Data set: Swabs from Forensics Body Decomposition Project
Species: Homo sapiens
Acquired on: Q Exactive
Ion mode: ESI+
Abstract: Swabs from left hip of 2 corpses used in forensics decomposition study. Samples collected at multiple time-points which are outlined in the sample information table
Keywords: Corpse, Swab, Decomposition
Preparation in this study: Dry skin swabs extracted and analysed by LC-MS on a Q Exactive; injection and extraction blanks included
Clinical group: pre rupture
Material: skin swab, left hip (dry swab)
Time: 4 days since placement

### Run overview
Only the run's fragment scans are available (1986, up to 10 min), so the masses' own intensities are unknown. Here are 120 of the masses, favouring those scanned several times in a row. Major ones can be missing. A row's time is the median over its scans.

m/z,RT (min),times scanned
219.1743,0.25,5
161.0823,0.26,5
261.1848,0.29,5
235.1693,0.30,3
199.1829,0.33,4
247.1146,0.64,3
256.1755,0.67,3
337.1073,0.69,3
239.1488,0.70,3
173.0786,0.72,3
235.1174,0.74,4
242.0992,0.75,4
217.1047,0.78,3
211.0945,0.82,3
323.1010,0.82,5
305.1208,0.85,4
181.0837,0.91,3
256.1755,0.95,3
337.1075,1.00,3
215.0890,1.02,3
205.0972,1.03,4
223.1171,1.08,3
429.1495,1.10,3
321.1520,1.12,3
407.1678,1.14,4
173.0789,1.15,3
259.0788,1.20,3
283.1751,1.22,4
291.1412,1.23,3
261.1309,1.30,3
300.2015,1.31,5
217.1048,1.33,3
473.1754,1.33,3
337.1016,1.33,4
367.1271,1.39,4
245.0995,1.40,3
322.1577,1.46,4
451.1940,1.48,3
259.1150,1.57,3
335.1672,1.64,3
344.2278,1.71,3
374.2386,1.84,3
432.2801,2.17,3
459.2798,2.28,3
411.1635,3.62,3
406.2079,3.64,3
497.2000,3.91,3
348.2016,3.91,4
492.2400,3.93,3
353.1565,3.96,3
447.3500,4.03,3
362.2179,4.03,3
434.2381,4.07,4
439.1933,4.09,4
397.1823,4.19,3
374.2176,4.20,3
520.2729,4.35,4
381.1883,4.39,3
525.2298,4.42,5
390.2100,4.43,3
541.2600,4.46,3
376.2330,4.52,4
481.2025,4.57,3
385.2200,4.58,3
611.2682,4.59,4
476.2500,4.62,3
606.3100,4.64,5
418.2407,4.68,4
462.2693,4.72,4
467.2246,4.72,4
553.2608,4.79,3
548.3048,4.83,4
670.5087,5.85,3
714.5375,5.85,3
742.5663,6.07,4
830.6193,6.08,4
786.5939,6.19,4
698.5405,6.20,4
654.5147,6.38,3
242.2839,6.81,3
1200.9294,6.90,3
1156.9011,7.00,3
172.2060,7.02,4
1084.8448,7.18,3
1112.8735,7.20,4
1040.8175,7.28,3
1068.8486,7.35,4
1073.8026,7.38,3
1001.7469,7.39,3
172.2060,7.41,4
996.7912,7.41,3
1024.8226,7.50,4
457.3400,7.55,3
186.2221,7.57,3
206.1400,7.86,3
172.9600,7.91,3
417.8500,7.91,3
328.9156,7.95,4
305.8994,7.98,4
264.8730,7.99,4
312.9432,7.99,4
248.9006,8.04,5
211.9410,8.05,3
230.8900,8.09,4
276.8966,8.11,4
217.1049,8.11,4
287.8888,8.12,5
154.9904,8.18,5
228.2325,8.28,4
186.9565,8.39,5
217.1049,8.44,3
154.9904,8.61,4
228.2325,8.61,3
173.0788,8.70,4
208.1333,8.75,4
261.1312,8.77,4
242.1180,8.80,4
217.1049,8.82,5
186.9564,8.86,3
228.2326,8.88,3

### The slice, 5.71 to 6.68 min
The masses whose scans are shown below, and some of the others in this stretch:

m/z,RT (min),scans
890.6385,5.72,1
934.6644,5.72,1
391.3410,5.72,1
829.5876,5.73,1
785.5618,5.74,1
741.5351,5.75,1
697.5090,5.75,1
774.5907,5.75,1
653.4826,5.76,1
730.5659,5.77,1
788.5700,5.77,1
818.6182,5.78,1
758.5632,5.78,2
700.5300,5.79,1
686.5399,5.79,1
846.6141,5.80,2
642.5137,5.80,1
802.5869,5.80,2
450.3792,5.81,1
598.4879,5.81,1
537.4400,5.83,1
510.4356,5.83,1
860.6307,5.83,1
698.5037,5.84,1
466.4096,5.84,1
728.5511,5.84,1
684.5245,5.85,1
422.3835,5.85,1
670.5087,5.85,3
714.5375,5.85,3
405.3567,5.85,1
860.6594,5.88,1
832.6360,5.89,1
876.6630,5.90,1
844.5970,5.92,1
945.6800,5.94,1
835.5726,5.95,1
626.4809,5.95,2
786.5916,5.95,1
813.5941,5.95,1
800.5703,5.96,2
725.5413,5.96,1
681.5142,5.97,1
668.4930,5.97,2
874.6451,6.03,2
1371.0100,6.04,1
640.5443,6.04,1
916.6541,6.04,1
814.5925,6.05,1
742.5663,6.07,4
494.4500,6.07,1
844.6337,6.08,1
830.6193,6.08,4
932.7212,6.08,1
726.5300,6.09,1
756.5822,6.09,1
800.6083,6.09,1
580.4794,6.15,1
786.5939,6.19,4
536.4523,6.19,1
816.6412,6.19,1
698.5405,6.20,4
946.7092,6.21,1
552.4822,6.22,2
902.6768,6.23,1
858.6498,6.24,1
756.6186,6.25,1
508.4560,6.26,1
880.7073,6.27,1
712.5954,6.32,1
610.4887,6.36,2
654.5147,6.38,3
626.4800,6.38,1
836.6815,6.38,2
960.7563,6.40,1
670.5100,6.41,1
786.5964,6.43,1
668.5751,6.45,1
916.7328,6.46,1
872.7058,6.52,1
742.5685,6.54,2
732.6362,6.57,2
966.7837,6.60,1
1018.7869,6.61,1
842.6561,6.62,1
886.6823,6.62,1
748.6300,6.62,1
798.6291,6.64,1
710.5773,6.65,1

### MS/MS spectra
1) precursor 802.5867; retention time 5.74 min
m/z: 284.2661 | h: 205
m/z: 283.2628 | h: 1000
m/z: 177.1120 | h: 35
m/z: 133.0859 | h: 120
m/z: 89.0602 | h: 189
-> Likely CCCCCCCCCCCCCCCC(=O)OCCOCCOCCOCCOCCOCCOCCOCCOCCOCCOCCOCCO or a close isomer (C40H80O14, [M+NH4]+). Class: Fatty Acyls.
Peak formulas, by exact mass:
  89.0602 = C4H9O2+
  283.2628 = C18H35O2+

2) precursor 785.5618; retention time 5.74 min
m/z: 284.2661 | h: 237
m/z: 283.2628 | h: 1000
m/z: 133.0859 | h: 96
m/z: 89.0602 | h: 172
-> Comes out with scan 1, and the two masses fit one molecule, C40H80O14, as [M+NH4]+ there and [M+H]+ here. [M+H]+ of C40H80O14; a weak lead is CCCCCCCCCCCCCCCC(=O)OCCOCCOCCOCCOCCOCCOCCOCCOCCOCCOCCOCCO or something close to it.
Peak formulas, by exact mass:
  89.0602 = C4H9O2+
  283.2628 = C18H35O2+

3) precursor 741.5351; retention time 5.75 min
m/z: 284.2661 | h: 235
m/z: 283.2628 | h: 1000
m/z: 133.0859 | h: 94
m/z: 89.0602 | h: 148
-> Likely CCCCCCCCCCCCCCCC(=O)OCCOCCOCCOCCOCCOCCOCCOCCOCCOCCOCCO or a close isomer (C38H76O13, [M+H]+).
Peak formulas, by exact mass:
  89.0602 = C4H9O2+
  283.2628 = C18H35O2+

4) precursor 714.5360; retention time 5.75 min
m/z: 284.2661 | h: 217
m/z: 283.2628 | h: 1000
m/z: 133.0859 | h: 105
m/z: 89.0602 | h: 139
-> Likely CCCCCCCCCCCCCCCC(=O)OCCOCCOCCOCCOCCOCCOCCOCCOCCOCCO or a close isomer (C36H72O12, [M+NH4]+). Class: Fatty Acyls.
Peak formulas, by exact mass:
  89.0602 = C4H9O2+
  283.2628 = C18H35O2+

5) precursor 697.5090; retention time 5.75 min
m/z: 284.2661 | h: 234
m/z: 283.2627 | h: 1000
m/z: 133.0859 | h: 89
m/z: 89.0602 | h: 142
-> [M+H]+ of C36H72O12; a weak lead is CCCCCCCCCCCCCCCC(=O)OCCOCCOCCOCCOCCOCCOCCOCCOCCOCCO or something close to it. Class: Fatty Acyls.
Peak formulas, by exact mass:
  89.0602 = C4H9O2+
  283.2627 = C18H35O2+

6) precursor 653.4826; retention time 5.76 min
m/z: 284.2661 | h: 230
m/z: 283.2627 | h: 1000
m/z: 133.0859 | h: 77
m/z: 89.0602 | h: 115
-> [M+H]+ of C34H68O11; a weak lead is CCCCCCCCCCCCCCCC(=O)OCCOCCOCCOCCOCCOCCOCCOCCOCCO or something close to it.
Peak formulas, by exact mass:
  89.0602 = C4H9O2+
  283.2627 = C18H35O2+

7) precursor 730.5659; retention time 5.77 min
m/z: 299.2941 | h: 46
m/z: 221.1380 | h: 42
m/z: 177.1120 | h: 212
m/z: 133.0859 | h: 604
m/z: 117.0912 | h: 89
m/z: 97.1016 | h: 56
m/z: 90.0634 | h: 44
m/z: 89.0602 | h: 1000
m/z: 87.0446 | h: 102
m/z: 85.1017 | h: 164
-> [M+NH4]+ of C37H76O12; a weak lead is CCCCCCCCCCCCCCCOCCOCCOCCOCCOCCOCCOCCOCCOCCOCCOCCO or something close to it. Class: Organooxygen compounds.
Candidates for C37H76O12 [M+NH4]+, with the chance of each:
  CCCCCCCCCCCCCCCOCCOCCOCCOCCOCCOCCOCCOCCOCCOCCOCCO (0.41)
  something else (0.59)
Peak formulas, by exact mass:
  85.1017 = C6H13+
  87.0446 = C4H7O2+
  89.0602 = C4H9O2+
  97.1016 = C7H13+
  117.0912 = C6H13O2+
  221.1380 = C10H21O5+
  299.2941 = C19H39O2+

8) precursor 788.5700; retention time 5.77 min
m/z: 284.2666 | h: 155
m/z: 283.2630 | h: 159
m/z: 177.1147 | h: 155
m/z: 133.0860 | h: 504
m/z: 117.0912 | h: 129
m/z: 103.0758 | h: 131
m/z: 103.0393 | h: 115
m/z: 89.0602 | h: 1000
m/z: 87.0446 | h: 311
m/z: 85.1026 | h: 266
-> Low-mass fragments fit 117.0912 C6H13O2+, 103.0758 C5H11O2+, 103.0393 C4H7O3+, 89.0602 C4H9O2+, 87.0446 C4H7O2+. Possible markers: 89.0602 (polyethylene glycol unit). No formula scored well. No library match.

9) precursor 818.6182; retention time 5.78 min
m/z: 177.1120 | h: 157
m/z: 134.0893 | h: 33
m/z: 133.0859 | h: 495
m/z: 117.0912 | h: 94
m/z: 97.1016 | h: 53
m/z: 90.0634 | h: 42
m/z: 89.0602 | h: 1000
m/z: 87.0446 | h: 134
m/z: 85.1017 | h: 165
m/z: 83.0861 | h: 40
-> [M+NH4]+ of C41H84O14; a weak lead is CCCCCCCCCCCCCCCOCCOCCOCCOCCOCCOCCOCCOCCOCCOCCOCCOCCOCCO or something close to it.
Peak formulas, by exact mass:
  83.0861 = C6H11+
  85.1017 = C6H13+
  87.0446 = C4H7O2+
  89.0602 = C4H9O2+
  97.1016 = C7H13+
  117.0912 = C6H13O2+

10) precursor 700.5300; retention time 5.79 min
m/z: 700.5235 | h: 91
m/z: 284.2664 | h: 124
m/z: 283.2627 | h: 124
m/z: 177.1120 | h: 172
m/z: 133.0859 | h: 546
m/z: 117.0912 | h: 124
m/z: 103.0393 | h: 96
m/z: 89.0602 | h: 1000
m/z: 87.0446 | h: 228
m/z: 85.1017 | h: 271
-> Low-mass fragments fit 117.0912 C6H13O2+, 103.0393 C4H7O3+, 89.0602 C4H9O2+, 87.0446 C4H7O2+, 85.1017 C6H13+. Possible markers: 89.0602 (polyethylene glycol unit). No formula scored well. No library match.

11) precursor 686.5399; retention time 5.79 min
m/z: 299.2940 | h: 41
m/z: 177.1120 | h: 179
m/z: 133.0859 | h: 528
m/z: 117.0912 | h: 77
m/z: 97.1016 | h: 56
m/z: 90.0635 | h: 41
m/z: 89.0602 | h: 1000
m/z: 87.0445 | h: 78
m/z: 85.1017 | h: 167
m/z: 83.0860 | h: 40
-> [M+NH4]+ of C35H72O11; a weak lead is CCCCCCCCCCCCCCCOCCOCCOCCOCCOCCOCCOCCOCCOCCOCCO or something close to it. Class: Organooxygen compounds.
Peak formulas, by exact mass:
  83.0860 = C6H11+
  85.1017 = C6H13+
  87.0445 = C4H7O2+
  89.0602 = C4H9O2+
  97.1016 = C7H13+
  117.0912 = C6H13O2+
  299.2940 = C19H39O2+

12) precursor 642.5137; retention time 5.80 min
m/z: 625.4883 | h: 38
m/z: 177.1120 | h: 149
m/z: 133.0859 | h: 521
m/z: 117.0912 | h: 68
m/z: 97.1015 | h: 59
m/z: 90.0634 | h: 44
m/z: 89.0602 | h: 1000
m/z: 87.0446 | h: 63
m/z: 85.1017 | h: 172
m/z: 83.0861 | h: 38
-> [M+NH4]+ of C33H68O10; a weak lead is CCCCCCCCCCCCCCCOCCOCCOCCOCCOCCOCCOCCOCCOCCO or something close to it. Class: Organooxygen compounds.
Peak formulas, by exact mass:
  85.1017 = C6H13+
  87.0446 = C4H7O2+
  89.0602 = C4H9O2+
  97.1015 = C7H13+
  117.0912 = C6H13O2+

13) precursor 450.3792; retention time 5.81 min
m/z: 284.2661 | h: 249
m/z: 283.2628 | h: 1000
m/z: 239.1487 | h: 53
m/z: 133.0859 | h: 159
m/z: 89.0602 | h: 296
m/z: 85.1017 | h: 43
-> Composition C24H52NO6+; not identified further. Much of the strong signal is not assigned to this ion.

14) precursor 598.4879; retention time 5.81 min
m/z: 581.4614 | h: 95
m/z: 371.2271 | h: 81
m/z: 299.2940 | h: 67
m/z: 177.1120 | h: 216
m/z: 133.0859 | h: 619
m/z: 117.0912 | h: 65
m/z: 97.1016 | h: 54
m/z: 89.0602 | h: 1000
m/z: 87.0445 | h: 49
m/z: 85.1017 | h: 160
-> [M+NH4]+ of C31H64O9; a weak lead is CCCCCCCCCCCCCCCOCCOCCOCCOCCOCCOCCOCCOCCO or something close to it. Class: Organooxygen compounds.
Peak formulas, by exact mass:
  85.1017 = C6H13+
  87.0445 = C4H7O2+
  97.1016 = C7H13+
  117.0912 = C6H13O2+
  299.2940 = C19H39O2+
  371.2271 = C16H35O9+
  581.4614 = C31H65O9+

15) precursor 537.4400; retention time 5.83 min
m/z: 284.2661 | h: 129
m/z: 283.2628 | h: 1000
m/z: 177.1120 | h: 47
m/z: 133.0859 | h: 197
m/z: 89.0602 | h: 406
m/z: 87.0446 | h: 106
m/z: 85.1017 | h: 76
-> Low-mass fragments fit 89.0602 C4H9O2+, 87.0446 C4H7O2+, 85.1017 C6H13+. Possible markers: 89.0602 (polyethylene glycol unit). No formula scored well. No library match.

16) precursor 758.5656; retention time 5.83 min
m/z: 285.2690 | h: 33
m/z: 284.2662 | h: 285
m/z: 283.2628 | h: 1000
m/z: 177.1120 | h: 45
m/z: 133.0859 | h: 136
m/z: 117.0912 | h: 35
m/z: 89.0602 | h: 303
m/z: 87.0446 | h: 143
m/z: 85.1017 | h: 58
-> Comes out with scan 3, and together they fit one molecule, C38H76O13, as [M+H]+ there and [M+NH4]+ here. [M+NH4]+ of C38H76O13; a weak lead is CCCCCCCCCCCCCCCC(=O)OCCOCCOCCOCCOCCOCCOCCOCCOCCOCCOCCO or something close to it.
Peak formulas, by exact mass:
  85.1017 = C6H13+
  87.0446 = C4H7O2+
  89.0602 = C4H9O2+
  283.2628 = C18H35O2+

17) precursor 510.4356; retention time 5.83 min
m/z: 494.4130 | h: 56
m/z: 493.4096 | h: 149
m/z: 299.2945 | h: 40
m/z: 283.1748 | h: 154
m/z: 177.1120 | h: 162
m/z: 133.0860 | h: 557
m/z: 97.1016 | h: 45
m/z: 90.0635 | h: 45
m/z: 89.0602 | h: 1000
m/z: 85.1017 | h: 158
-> [M+NH4]+ of C27H56O7; a weak lead is CCCCCCCCCCCCCCCOCCOCCOCCOCCOCCOCCO or something close to it. Class: Organooxygen compounds.
Peak formulas, by exact mass:
  85.1017 = C6H13+
  97.1016 = C7H13+
  283.1748 = C12H27O7+
  493.4096 = C27H57O7+

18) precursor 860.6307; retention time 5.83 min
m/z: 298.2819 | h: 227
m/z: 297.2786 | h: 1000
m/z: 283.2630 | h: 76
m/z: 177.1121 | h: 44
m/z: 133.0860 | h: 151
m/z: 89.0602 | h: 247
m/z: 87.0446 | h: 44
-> Likely formula C43H86O15 ([M+NH4]+, ion C43H90NO15+).
Candidates for C43H86O15 [M+NH4]+, with the chance of each:
  CCCCCCCCCCCCCCCCC(=O)OCCOCCOCCOCCOCCOCCOCCOCCOCCOCCOCCOCCOCCO (in silico) (0.18)
  something else (0.82)
Peak formulas, by exact mass:
  87.0446 = C4H7O2+
  89.0602 = C4H9O2+
  283.2630 = C18H35O2+
  297.2786 = C19H37O2+

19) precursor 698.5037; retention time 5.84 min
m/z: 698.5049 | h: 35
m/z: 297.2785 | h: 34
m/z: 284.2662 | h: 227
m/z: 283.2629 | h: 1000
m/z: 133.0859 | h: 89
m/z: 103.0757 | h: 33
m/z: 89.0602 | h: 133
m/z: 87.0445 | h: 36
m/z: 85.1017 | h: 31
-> Best ion formula, uncertain: C35H72NO12+.
Candidates for C35H68O12 [M+NH4]+, with the chance of each:
  CCCCCCCCCCCCCCCC(=O)OCCOCCOCCOCCOCCOCCOCCOCCOCCC(=O)O (0.48)
  CCCCCCCCCCCCCCCC(=O)OCCOCCOCCOCCOCCOCCOCCOCCOCC(=O)OC (0.09)
  something else (0.43)
Peak formulas, by exact mass:
  89.0602 = C4H9O2+
  283.2629 = C18H35O2+
  698.5049 = C35H72NO12+ (precursor)

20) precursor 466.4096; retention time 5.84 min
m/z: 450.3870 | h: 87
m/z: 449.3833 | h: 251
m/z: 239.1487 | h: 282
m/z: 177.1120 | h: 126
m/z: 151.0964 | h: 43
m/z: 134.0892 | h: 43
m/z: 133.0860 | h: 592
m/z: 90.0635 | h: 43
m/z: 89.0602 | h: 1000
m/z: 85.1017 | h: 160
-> [M+NH4]+ of C25H52O6; a weak lead is CCCCCCCCCCCCCCCOCCOCCOCCOCCOCCO or something close to it. Class: Organooxygen compounds.
Peak formulas, by exact mass:
  85.1017 = C6H13+
  151.0964 = C6H15O4+
  239.1487 = C10H23O6+
  449.3833 = C25H53O6+

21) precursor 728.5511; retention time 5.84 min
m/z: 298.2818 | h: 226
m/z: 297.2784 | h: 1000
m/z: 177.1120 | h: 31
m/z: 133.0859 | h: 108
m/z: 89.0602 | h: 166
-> Likely formula C37H74O12 ([M+NH4]+, ion C37H78NO12+).
Candidates for C37H74O12 [M+NH4]+, with the chance of each:
  CCCCCCCCCCCCCCCCC(=O)OCCOCCOCCOCCOCCOCCOCCOCCOCCOCCO (in silico) (0.19)
  something else (0.81)
Peak formulas, by exact mass:
  89.0602 = C4H9O2+
  297.2784 = C19H37O2+

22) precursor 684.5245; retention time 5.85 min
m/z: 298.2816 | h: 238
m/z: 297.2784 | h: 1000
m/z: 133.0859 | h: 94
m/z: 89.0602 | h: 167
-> Low-mass fragments fit 89.0602 C4H9O2+. Possible markers: 89.0602 (polyethylene glycol unit). Formula candidates: C35H74NO11+ 0.23. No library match.

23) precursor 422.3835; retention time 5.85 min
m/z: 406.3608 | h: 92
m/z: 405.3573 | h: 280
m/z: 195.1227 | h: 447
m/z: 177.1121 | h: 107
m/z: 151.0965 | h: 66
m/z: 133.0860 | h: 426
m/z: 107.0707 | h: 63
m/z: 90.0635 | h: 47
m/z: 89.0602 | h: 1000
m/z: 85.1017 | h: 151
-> [M+NH4]+ of C23H48O5; a weak lead is 2-[2-[2-(2-pentadecoxyethoxy)ethoxy]ethoxy]ethanol, CCCCCCCCCCCCCCCOCCOCCOCCOCCO or something close to it. Class: Organooxygen compounds.
Peak formulas, by exact mass:
  85.1017 = C6H13+
  107.0707 = C4H11O3+
  151.0965 = C6H15O4+
  195.1227 = C8H19O5+
  405.3573 = C23H49O5+

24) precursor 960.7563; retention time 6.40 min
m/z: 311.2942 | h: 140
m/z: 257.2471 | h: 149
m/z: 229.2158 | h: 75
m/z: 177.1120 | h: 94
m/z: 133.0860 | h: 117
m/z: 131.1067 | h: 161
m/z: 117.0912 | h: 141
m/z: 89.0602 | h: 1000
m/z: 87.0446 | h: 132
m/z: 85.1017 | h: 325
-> Likely formula C50H102O15 ([M+NH4]+, ion C50H106NO15+). Class: Organooxygen compounds.
Candidates for C50H102O15 [M+NH4]+, with the chance of each:
  CCCCCCCCCCCCOCCOCCOCCOCCOCCOCCOCCOCCOCCOCCOCCOCCOCCOCCOCCCCCCCCCC (in silico) (0.09)
  CCCCCCCCCCCOCCOCCOCCOCCOCCOCCOCCOCCOCCOCCOCCOCCOCCOCCOCCCCCCCCCCC (0.03)
  something else (0.88)
Peak formulas, by exact mass:
  85.1017 = C6H13+
  87.0446 = C4H7O2+
  89.0602 = C4H9O2+
  117.0912 = C6H13O2+
  131.1067 = C7H15O2+
  229.2158 = C14H29O2+
  257.2471 = C16H33O2+
  311.2942 = C20H39O2+

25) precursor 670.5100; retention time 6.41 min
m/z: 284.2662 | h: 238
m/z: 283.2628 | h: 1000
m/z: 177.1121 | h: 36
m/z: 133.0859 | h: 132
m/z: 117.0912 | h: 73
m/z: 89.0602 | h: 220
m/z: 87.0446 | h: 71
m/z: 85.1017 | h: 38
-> Likely CCCCCCCCCCCCCCCC(=O)OCCOCCOCCOCCOCCOCCOCCOCCOCCO or a close isomer (C34H68O11, [M+NH4]+). Class: Fatty Acyls.
Peak formulas, by exact mass:
  87.0446 = C4H7O2+
  89.0602 = C4H9O2+
  117.0912 = C6H13O2+
  283.2628 = C18H35O2+

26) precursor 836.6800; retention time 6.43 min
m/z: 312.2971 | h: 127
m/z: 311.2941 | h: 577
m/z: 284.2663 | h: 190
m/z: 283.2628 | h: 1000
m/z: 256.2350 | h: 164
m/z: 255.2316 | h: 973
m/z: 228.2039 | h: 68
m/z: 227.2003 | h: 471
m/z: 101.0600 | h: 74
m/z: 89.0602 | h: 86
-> Low-mass fragments fit 101.0600 C5H9O2+, 89.0602 C4H9O2+. No formula scored well. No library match.

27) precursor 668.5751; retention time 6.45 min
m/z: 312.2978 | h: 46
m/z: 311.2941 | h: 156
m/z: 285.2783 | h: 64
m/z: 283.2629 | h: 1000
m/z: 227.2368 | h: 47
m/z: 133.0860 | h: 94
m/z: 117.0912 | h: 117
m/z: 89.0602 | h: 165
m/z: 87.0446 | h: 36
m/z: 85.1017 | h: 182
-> Low-mass fragments fit 117.0912 C6H13O2+, 89.0602 C4H9O2+, 85.1017 C6H13+. Possible markers: 89.0602 (polyethylene glycol unit). Formula candidates: C40H79NO4P+ 0.17. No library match.

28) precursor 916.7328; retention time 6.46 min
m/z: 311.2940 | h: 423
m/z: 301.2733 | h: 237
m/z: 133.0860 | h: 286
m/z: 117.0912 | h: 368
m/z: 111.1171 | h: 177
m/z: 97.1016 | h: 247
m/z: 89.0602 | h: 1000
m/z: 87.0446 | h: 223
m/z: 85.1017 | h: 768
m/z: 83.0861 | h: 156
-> Low-mass fragments fit 117.0912 C6H13O2+, 111.1171 C8H15+, 97.1016 C7H13+, 89.0602 C4H9O2+, 87.0446 C4H7O2+, 85.1017 C6H13+, 83.0861 C6H11+. Possible markers: 89.0602 (polyethylene glycol unit). No formula scored well. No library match.

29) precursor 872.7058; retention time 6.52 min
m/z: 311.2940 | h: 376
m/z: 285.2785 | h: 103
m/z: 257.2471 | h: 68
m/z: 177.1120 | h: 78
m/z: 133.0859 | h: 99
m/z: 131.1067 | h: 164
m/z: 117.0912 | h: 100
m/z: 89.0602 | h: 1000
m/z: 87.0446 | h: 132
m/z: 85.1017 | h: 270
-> Likely formula C46H94O13 ([M+NH4]+, ion C46H98NO13+). Class: Organooxygen compounds.
Candidates for C46H94O13 [M+NH4]+, with the chance of each:
  CCCCCCCCCCCCCCCCOCCOCCOCCOCCOCCOCCOCCOCCOCCOCCOCCOCCOCCCCCC (0.08)
  CCCCCCCCCCCCCCCCOCC(C)OCC(C)OCC(C)OCC(C)OCC(C)OCC(C)OCCOCCOCCOCCOCCOCCO (in silico) (0.04)
  something else (0.88)
Peak formulas, by exact mass:
  85.1017 = C6H13+
  87.0446 = C4H7O2+
  117.0912 = C6H13O2+
  131.1067 = C7H15O2+
  257.2471 = C16H33O2+
  285.2785 = C18H37O2+
  311.2940 = C20H39O2+

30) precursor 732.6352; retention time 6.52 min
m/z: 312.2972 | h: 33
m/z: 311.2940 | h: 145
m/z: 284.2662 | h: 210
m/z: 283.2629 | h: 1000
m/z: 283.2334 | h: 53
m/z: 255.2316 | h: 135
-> Best ion formula, uncertain: C42H86NO8+.
Peak formulas, by exact mass:
  255.2316 = C16H31O2+
  283.2629 = C18H35O2+
  311.2940 = C20H39O2+

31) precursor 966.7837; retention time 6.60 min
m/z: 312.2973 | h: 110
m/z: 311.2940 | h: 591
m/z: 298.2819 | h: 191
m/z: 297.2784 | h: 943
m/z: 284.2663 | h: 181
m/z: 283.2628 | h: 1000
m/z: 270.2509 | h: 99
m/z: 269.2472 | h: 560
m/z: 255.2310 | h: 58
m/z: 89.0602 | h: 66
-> Low-mass fragments fit 89.0602 C4H9O2+. No formula scored well. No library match.

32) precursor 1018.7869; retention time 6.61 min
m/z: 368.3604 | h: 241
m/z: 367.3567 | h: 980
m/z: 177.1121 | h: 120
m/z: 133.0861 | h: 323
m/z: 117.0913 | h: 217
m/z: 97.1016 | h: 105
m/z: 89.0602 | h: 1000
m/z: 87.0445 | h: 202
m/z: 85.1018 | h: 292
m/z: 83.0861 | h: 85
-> Low-mass fragments fit 117.0913 C6H13O2+, 97.1016 C7H13+, 89.0602 C4H9O2+, 87.0445 C4H7O2+, 85.1018 C6H13+, 83.0861 C6H11+. Possible markers: 89.0602 (polyethylene glycol unit). No formula scored well. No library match.

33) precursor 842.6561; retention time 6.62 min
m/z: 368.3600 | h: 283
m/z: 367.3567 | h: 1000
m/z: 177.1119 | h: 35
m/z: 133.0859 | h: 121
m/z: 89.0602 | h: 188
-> Likely formula C44H88O13 ([M+NH4]+, ion C44H92NO13+).
Peak formulas, by exact mass:
  367.3567 = C24H47O2+

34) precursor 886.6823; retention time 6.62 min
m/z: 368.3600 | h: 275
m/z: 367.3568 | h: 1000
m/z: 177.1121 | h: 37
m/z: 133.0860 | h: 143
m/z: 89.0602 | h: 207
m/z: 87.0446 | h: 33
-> Likely formula C46H92O14 ([M+NH4]+, ion C46H96NO14+).
Candidates for C46H92O14 [M+NH4]+, with the chance of each:
  CCCCCCCCCCCCCCCCCCCCCC(=O)OCCOCCOCCOCCOCCOCCOCCOCCOCCOCCOCCOCCO (in silico) (0.19)
  something else (0.81)
Peak formulas, by exact mass:
  89.0602 = C4H9O2+
  367.3568 = C24H47O2+

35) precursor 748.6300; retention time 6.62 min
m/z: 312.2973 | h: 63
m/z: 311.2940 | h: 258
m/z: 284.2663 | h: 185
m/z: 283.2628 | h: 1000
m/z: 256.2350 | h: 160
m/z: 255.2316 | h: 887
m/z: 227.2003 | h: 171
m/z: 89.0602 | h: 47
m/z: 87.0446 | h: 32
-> Formula candidates: C42H86NO9+ 0.46. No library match.

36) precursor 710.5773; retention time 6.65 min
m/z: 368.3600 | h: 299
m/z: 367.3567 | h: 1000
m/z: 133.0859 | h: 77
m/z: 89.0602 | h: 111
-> [M+NH4]+ of C38H76O10; a weak lead is CCCCCCCCCCCCCCCCCCCCCC(=O)OCCOCCOCCOCCOCCOCCOCCOCCO or something close to it. Class: Fatty Acyls.
Peak formulas, by exact mass:
  367.3567 = C24H47O2+

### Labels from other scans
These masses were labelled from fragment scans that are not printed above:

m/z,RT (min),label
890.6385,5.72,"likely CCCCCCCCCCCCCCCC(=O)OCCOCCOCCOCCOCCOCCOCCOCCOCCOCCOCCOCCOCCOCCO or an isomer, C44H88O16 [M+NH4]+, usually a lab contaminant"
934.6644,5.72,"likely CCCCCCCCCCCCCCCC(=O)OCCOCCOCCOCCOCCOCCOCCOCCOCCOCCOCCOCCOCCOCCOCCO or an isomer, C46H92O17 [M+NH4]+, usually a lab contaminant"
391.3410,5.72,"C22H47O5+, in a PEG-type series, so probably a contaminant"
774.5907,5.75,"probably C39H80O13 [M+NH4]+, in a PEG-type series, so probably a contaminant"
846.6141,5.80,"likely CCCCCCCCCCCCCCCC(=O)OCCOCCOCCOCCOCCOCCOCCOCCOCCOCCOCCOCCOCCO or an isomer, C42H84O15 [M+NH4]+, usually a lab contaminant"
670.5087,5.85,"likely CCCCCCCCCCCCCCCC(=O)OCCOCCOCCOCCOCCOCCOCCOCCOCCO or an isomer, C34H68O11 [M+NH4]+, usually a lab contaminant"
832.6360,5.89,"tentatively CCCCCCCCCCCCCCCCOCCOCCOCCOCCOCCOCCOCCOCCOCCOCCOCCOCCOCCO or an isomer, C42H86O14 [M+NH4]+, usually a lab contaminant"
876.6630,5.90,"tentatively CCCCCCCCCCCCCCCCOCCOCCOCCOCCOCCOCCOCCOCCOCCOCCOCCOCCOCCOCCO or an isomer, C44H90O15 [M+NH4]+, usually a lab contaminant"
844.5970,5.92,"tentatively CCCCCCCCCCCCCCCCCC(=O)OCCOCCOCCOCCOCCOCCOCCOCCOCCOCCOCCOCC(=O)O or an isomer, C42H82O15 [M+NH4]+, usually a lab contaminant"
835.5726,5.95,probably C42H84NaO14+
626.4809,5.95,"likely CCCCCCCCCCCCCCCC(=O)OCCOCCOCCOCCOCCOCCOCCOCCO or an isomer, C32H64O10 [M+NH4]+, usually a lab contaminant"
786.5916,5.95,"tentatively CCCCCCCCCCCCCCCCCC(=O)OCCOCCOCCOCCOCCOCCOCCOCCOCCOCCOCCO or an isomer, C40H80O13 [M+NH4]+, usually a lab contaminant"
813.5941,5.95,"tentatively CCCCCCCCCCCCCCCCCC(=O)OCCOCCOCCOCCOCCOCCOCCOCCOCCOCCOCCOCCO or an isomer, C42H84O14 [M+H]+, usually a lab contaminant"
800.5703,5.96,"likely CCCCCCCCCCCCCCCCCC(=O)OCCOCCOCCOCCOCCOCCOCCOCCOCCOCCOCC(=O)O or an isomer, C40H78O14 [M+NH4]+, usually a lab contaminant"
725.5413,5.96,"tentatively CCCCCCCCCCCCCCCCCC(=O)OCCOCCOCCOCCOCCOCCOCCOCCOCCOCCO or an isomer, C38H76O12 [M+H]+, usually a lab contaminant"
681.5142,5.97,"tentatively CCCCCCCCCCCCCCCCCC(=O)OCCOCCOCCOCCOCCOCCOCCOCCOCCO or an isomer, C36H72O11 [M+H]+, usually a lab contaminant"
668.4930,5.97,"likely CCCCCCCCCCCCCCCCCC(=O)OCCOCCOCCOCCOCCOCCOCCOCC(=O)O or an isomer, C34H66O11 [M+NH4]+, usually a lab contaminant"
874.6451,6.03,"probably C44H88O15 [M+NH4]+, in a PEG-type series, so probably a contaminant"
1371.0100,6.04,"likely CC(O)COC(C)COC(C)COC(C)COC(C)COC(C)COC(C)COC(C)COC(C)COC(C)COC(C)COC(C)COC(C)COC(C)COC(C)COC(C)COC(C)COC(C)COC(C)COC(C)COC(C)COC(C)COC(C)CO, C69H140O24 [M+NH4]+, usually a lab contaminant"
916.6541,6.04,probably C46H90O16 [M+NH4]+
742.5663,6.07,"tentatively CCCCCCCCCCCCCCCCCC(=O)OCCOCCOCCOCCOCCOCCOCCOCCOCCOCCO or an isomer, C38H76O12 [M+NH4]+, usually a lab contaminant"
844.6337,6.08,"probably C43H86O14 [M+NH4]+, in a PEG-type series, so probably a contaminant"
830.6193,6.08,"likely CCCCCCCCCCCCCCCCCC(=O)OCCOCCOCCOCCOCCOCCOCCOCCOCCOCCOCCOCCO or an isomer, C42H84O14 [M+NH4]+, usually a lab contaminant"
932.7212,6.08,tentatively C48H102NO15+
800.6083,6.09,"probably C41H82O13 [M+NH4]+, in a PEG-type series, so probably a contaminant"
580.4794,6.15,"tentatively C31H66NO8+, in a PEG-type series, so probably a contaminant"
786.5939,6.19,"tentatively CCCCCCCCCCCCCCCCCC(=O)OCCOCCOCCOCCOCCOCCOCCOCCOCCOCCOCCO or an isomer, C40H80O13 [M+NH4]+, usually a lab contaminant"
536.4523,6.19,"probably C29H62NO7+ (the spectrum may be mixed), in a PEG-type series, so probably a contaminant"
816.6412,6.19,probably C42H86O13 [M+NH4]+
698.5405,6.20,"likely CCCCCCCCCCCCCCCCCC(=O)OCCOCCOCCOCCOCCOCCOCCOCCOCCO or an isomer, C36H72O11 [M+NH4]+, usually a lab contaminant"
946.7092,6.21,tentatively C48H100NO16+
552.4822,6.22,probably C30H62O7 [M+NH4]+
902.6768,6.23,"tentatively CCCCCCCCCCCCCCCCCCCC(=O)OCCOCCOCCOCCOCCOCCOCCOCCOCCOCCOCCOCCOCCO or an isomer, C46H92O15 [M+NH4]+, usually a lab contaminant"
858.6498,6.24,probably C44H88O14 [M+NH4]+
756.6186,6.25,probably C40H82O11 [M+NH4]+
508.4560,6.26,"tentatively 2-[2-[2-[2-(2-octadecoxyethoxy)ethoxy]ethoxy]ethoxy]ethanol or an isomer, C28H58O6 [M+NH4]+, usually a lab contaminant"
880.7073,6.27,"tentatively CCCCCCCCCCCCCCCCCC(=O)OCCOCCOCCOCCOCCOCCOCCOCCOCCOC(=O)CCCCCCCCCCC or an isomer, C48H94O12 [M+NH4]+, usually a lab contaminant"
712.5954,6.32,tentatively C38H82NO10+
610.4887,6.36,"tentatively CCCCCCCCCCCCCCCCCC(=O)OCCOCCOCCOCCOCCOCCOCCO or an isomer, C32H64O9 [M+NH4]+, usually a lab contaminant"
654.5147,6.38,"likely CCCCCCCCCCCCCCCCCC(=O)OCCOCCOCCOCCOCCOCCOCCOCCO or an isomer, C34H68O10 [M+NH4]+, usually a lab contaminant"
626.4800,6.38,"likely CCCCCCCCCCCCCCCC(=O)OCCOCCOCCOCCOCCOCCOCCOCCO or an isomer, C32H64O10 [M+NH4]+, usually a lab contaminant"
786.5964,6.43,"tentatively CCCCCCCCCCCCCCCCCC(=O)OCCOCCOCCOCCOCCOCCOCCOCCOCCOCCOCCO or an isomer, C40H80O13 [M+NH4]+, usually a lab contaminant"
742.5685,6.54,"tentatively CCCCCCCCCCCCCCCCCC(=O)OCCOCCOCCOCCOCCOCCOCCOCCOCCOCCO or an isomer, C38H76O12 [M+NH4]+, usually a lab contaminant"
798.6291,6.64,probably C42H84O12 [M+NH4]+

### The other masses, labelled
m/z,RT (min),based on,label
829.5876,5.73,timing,"probably [M+H]+ of the molecule that gives 846.6141 (C42H84O15), usually a lab contaminant"
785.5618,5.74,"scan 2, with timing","probably [M+H]+ of the molecule that gives 802.5869 (C40H80O14), usually a lab contaminant"
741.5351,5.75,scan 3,"likely CCCCCCCCCCCCCCCC(=O)OCCOCCOCCOCCOCCOCCOCCOCCOCCOCCOCCO or an isomer, C38H76O13 [M+H]+, usually a lab contaminant"
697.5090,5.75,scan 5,"tentatively CCCCCCCCCCCCCCCC(=O)OCCOCCOCCOCCOCCOCCOCCOCCOCCOCCO or an isomer, C36H72O12 [M+H]+, usually a lab contaminant"
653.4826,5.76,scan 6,"tentatively CCCCCCCCCCCCCCCC(=O)OCCOCCOCCOCCOCCOCCOCCOCCOCCO or an isomer, C34H68O11 [M+H]+, usually a lab contaminant"
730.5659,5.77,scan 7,"tentatively CCCCCCCCCCCCCCCOCCOCCOCCOCCOCCOCCOCCOCCOCCOCCOCCO or an isomer, C37H76O12 [M+NH4]+, usually a lab contaminant"
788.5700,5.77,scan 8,unknown
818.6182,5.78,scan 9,"tentatively CCCCCCCCCCCCCCCOCCOCCOCCOCCOCCOCCOCCOCCOCCOCCOCCOCCOCCO or an isomer, C41H84O14 [M+NH4]+, usually a lab contaminant"
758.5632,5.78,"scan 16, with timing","probably [M+NH4]+ of the molecule that gives 741.5351 (C38H76O13), usually a lab contaminant"
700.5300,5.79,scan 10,unknown
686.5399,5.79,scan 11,"tentatively CCCCCCCCCCCCCCCOCCOCCOCCOCCOCCOCCOCCOCCOCCOCCO or an isomer, C35H72O11 [M+NH4]+, usually a lab contaminant"
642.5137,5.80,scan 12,"tentatively CCCCCCCCCCCCCCCOCCOCCOCCOCCOCCOCCOCCOCCOCCO or an isomer, C33H68O10 [M+NH4]+, usually a lab contaminant"
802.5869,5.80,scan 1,"likely CCCCCCCCCCCCCCCC(=O)OCCOCCOCCOCCOCCOCCOCCOCCOCCOCCOCCOCCO or an isomer, C40H80O14 [M+NH4]+, usually a lab contaminant"
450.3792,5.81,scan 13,probably C24H52NO6+ (the spectrum may be mixed)
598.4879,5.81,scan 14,"tentatively CCCCCCCCCCCCCCCOCCOCCOCCOCCOCCOCCOCCOCCO or an isomer, C31H64O9 [M+NH4]+, usually a lab contaminant"
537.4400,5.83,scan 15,unknown
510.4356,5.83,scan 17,"tentatively CCCCCCCCCCCCCCCOCCOCCOCCOCCOCCOCCO or an isomer, C27H56O7 [M+NH4]+, usually a lab contaminant"
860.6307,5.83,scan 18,probably C43H86O15 [M+NH4]+
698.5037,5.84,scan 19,tentatively C35H72NO12+
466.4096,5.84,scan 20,"tentatively CCCCCCCCCCCCCCCOCCOCCOCCOCCOCCO or an isomer, C25H52O6 [M+NH4]+, usually a lab contaminant"
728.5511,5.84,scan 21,probably C37H74O12 [M+NH4]+
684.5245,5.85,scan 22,unknown
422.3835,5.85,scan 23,"tentatively 2-[2-[2-(2-pentadecoxyethoxy)ethoxy]ethoxy]ethanol or an isomer, C23H48O5 [M+NH4]+, usually a lab contaminant"
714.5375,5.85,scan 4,"likely CCCCCCCCCCCCCCCC(=O)OCCOCCOCCOCCOCCOCCOCCOCCOCCOCCO or an isomer, C36H72O12 [M+NH4]+, usually a lab contaminant"
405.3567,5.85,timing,"probably [M+H]+ of the molecule that gives 422.3835 (C23H48O5), usually a lab contaminant"
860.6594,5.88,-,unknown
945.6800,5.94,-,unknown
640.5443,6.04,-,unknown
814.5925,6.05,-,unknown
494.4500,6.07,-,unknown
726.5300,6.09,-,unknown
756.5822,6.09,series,"likely an ethoxylated polymer, one of a series 44.026 Da apart in neutral mass"
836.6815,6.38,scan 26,unknown
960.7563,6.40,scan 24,probably C50H102O15 [M+NH4]+
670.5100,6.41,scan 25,"likely CCCCCCCCCCCCCCCC(=O)OCCOCCOCCOCCOCCOCCOCCOCCOCCO or an isomer, C34H68O11 [M+NH4]+, usually a lab contaminant"
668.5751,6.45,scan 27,unknown
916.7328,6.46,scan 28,unknown
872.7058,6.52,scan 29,probably C46H94O13 [M+NH4]+
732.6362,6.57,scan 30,tentatively C42H86NO8+
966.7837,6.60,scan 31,unknown
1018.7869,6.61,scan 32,unknown
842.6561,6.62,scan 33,probably C44H88O13 [M+NH4]+
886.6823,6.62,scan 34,probably C46H92O14 [M+NH4]+
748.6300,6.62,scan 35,unknown
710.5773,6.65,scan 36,"tentatively CCCCCCCCCCCCCCCCCCCCCC(=O)OCCOCCOCCOCCOCCOCCOCCOCCO or an isomer, C38H76O10 [M+NH4]+, usually a lab contaminant"

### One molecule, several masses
- At 5.75 min, 2 masses probably come from one molecule, likely CCCCCCCCCCCCCCCC(=O)OCCOCCOCCOCCOCCOCCOCCOCCOCCOCCOCCO or an isomer (C38H76O13), usually a lab contaminant: 741.5351 [M+H]+ and 758.5632 [M+NH4]+.
- At 5.80 min, 2 masses probably come from one molecule, likely CCCCCCCCCCCCCCCC(=O)OCCOCCOCCOCCOCCOCCOCCOCCOCCOCCOCCOCCOCCO or an isomer (C42H84O15), usually a lab contaminant: 846.6141 [M+NH4]+ and 829.5876 [M+H]+.
- At 5.80 min, 2 masses probably come from one molecule, likely CCCCCCCCCCCCCCCC(=O)OCCOCCOCCOCCOCCOCCOCCOCCOCCOCCOCCOCCO or an isomer (C40H80O14), usually a lab contaminant: 802.5869 [M+NH4]+ and 785.5618 [M+H]+.
- At 5.85 min, 2 masses probably come from one molecule, tentatively 2-[2-[2-(2-pentadecoxyethoxy)ethoxy]ethoxy]ethanol or an isomer (C23H48O5), usually a lab contaminant: 422.3835 [M+NH4]+ and 405.3567 [M+H]+.